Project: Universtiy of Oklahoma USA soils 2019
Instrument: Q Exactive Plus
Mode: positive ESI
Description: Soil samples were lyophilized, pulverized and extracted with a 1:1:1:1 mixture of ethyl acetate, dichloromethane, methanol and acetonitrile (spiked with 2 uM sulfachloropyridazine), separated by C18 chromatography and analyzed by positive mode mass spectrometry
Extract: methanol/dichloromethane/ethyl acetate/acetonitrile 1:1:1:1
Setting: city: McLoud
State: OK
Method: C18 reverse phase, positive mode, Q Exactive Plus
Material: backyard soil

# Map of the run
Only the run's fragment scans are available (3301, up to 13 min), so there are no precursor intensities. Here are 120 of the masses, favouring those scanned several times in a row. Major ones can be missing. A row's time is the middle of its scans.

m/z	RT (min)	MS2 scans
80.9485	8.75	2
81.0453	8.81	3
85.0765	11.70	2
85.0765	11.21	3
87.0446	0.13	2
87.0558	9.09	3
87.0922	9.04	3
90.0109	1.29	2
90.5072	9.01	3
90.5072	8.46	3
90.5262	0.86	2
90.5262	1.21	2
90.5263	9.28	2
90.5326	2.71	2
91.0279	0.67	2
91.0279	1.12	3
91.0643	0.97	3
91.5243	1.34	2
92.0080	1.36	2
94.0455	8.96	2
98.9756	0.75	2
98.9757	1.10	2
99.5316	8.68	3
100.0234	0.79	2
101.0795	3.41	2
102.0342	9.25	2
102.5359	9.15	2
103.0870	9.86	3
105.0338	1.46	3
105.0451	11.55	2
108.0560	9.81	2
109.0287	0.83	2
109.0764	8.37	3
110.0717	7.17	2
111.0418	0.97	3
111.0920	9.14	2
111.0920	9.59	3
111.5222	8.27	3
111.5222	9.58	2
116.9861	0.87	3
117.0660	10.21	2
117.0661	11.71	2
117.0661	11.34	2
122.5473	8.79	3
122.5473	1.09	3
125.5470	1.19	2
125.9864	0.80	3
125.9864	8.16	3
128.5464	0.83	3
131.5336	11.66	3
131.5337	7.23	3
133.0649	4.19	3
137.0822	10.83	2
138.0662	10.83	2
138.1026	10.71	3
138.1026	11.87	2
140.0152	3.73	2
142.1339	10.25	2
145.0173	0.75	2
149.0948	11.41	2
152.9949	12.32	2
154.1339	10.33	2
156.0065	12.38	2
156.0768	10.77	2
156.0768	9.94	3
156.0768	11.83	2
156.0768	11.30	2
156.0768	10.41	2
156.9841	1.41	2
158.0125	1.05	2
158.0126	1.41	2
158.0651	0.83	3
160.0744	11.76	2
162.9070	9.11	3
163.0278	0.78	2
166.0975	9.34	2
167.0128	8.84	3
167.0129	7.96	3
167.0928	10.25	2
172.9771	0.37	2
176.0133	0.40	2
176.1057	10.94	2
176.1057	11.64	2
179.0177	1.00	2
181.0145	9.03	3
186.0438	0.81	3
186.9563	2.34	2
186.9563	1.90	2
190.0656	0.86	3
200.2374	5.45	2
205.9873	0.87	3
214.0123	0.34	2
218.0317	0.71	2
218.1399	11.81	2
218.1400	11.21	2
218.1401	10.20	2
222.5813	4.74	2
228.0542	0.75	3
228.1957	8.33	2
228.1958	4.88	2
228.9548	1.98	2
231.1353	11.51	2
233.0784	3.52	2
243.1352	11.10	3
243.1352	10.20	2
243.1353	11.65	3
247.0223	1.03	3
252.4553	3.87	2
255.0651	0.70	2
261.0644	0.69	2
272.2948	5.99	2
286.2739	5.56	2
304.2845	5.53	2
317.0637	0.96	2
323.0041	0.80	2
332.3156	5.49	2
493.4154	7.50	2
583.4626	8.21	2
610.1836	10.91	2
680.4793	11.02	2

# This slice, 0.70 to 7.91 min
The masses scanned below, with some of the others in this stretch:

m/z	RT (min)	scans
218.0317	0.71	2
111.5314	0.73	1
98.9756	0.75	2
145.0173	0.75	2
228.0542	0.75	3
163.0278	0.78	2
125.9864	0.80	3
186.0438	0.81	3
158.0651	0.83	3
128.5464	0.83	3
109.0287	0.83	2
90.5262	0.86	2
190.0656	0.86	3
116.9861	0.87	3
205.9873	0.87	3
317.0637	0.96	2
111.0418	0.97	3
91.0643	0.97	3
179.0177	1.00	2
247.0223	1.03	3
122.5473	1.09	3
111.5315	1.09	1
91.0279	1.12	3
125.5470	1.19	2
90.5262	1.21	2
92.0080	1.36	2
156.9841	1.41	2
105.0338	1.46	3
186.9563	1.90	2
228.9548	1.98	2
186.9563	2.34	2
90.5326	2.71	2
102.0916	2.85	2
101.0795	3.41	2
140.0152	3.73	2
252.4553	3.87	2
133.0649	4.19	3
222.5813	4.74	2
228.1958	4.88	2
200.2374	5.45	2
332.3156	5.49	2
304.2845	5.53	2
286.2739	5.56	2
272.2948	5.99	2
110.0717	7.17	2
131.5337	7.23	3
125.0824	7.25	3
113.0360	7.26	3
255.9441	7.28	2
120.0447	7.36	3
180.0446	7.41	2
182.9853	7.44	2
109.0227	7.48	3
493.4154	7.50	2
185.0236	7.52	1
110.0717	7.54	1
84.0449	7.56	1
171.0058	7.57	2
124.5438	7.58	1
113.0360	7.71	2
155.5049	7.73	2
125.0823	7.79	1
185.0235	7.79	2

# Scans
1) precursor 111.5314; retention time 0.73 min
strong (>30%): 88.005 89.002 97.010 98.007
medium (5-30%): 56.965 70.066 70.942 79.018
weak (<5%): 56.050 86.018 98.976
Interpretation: Not annotated.

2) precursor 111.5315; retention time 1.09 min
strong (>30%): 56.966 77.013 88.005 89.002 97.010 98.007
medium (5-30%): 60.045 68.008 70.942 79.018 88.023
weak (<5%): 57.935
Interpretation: Unknown.

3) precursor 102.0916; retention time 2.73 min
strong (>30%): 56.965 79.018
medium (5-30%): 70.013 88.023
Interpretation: Tentative composition C5H12NO+. Another ion of the same compound would help confirm this. Much of the strong signal is not assigned to this ion.

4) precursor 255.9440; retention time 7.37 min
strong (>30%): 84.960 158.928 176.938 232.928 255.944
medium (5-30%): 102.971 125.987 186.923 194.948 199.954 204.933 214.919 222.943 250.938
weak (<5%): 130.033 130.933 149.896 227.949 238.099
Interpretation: Reads as inorganic or metal-containing ion.

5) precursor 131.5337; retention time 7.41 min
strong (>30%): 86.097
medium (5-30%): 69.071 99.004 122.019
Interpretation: No confident match or formula.

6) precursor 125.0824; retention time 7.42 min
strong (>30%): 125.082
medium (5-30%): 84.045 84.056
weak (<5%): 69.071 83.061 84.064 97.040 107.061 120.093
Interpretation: Low-mass fragments fit 84.045 C4H6NO+, 83.061 C4H7N2+, 69.071 C5H9+. Commonly read as 84.045 (glutamate or glutamine fragment), though other structures fit.

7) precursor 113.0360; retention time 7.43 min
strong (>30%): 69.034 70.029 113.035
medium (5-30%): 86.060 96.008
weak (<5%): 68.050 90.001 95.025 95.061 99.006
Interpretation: Tentatively Uracil, O=c1cc[nH]c(=O)[nH]1 (C4H4N2O2, [M+H]+).
Peak assignments: m/z 113.035 C4H5N2O2+ (precursor); m/z 96.008 C4H2NO2+ (NH3 lost); m/z 95.025 C4H3N2O+ (H2O lost); m/z 70.029 C3H4NO+ (HNCO lost)
Ranked candidates for C4H4N2O2 [M+H]+: Uracil, O=c1cc[nH]c(=O)[nH]1 52%; something else 48%

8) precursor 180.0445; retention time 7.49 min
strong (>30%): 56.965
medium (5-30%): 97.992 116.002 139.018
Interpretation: Reads as calcium adduct ion (CaC6H10N3O+).

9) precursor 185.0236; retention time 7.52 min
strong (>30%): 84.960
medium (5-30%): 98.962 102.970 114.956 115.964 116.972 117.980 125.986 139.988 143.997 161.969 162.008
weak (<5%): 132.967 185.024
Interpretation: Reads as inorganic or metal-containing ion.

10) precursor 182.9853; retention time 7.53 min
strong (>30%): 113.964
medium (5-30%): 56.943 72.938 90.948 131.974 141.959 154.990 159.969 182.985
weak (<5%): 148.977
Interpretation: Reads as inorganic or metal-containing ion.

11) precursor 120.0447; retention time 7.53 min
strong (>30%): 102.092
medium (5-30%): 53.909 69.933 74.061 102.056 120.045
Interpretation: No confident match or formula.

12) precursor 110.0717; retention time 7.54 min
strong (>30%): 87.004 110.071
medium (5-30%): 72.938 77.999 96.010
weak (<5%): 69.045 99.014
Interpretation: C5H8N3+; most likely C5H7N3 as [M+H]+. No structure assigned. Much of the strong signal is not assigned to this ion.

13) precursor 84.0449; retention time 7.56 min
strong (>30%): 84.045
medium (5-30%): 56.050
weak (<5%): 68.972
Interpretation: Composition C4H6NO+; not identified further. This scan alone may not settle the call.
Peak assignments: m/z 84.045 C4H6NO+ (precursor); m/z 56.050 C3H6N+ (CO lost)

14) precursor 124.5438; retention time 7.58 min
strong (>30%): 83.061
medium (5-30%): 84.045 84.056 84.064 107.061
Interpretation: Unassigned.

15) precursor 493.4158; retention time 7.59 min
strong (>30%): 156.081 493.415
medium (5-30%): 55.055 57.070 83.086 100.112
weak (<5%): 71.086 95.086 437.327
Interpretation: C33H53N2O+; most likely C33H53N2O as [M]+. No structure assigned. Likely class: Pyridines and derivatives.
Peak assignments: m/z 493.415 C33H53N2O+ (precursor); m/z 156.081 C11H10N+; m/z 100.112 C6H14N+; m/z 83.086 C6H11+; m/z 71.086 C5H11+; m/z 57.070 C4H9+; m/z 55.055 C4H7+

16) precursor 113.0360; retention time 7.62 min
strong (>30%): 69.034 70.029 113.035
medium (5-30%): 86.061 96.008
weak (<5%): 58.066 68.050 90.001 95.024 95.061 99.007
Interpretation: Tentatively Uracil, O=c1cc[nH]c(=O)[nH]1 (C4H4N2O2, [M+H]+).
Peak assignments: m/z 113.035 C4H5N2O2+ (precursor); m/z 96.008 C4H2NO2+ (NH3 lost); m/z 70.029 C3H4NO+ (HNCO lost)
Ranked candidates for C4H4N2O2 [M+H]+: Uracil, O=c1cc[nH]c(=O)[nH]1 52%; something else 48%

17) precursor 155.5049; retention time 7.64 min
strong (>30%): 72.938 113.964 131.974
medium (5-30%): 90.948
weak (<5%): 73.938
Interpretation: Reads as inorganic or metal-containing ion.

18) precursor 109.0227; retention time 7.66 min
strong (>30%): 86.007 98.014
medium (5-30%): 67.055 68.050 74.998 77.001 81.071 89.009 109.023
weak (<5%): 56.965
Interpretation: No annotation.

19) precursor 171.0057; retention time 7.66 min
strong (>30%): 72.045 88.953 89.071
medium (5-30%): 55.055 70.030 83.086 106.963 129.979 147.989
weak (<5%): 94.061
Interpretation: Composition C8H4NaO3+; not identified further. Another ion of the same compound would help confirm this. Much of the strong signal is not assigned to this ion.

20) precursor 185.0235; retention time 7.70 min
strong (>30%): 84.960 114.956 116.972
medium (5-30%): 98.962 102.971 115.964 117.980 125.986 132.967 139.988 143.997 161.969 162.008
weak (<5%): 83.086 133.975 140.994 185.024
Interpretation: Reads as inorganic or metal-containing ion.

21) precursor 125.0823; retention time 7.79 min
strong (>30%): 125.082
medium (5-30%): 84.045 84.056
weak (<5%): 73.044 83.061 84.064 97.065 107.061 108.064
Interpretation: Low-mass fragments fit 97.065 C6H9O+, 84.045 C4H6NO+, 83.061 C4H7N2+. Commonly read as 84.045 (glutamate or glutamine fragment), though other structures fit.

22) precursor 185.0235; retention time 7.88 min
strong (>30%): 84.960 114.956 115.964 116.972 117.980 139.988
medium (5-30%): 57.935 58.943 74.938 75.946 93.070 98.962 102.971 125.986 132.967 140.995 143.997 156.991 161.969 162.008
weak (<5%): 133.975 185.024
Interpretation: Reads as inorganic or metal-containing ion.

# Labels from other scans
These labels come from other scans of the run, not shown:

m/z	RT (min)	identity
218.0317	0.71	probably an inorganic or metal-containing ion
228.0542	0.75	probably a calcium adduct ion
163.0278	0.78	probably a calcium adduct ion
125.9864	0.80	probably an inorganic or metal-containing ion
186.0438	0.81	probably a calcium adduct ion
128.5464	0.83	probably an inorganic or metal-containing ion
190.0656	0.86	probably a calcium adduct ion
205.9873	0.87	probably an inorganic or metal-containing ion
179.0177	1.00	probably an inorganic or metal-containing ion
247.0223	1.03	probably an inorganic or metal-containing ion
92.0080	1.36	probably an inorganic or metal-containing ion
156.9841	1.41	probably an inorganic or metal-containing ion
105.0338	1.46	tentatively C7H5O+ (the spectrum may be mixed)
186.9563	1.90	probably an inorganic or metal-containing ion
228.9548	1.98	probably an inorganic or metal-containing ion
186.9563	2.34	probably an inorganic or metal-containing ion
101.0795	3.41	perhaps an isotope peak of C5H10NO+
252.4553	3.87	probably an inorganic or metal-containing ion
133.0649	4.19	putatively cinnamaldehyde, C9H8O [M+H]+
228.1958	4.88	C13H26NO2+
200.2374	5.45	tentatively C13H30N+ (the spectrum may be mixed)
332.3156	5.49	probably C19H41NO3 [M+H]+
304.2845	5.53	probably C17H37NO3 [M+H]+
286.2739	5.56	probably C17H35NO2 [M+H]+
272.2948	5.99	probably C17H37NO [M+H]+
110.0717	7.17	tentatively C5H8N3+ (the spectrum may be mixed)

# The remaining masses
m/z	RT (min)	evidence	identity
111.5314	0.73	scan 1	unassigned
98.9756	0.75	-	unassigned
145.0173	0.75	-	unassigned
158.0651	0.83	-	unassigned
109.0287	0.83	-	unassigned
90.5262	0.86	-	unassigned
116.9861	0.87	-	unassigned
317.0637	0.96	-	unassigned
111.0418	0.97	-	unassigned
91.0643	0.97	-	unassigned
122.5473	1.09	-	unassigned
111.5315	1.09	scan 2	unassigned
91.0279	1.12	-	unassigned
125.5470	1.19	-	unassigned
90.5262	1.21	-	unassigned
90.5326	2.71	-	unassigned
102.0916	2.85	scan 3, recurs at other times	tentatively C5H12NO+ (the spectrum may be mixed) (perhaps background, or a peak's tail)
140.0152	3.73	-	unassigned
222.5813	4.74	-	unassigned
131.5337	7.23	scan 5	unassigned
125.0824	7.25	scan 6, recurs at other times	unassigned (perhaps background, or a peak's tail)
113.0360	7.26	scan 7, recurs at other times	tentatively Uracil, C4H4N2O2 [M+H]+ (perhaps background, or a peak's tail)
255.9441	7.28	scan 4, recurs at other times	probably an inorganic or metal-containing ion (perhaps background, or a peak's tail)
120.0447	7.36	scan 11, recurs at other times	unassigned (perhaps background, or a peak's tail)
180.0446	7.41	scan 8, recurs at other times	probably a calcium adduct ion (perhaps background, or a peak's tail)
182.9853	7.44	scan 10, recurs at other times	probably an inorganic or metal-containing ion (perhaps background, or a peak's tail)
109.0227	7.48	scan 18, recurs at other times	unassigned (perhaps background, or a peak's tail)
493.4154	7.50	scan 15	probably C33H53N2O [M]+
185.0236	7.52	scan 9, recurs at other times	probably an inorganic or metal-containing ion (perhaps background, or a peak's tail)
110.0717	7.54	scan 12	probably C5H7N3 [M+H]+ (the spectrum may be mixed)
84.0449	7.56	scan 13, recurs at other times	probably C4H6NO+ (perhaps background, or a peak's tail)
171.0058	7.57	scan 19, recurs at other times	probably C8H4NaO3+ (the spectrum may be mixed) (perhaps background, or a peak's tail)
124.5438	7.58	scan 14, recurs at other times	unassigned (perhaps background, or a peak's tail)
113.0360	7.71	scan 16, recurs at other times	tentatively Uracil, C4H4N2O2 [M+H]+ (perhaps background, or a peak's tail)
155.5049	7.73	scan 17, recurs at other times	probably an inorganic or metal-containing ion (perhaps background, or a peak's tail)
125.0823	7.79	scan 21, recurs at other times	unassigned (perhaps background, or a peak's tail)
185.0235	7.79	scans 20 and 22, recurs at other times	probably an inorganic or metal-containing ion (perhaps background, or a peak's tail)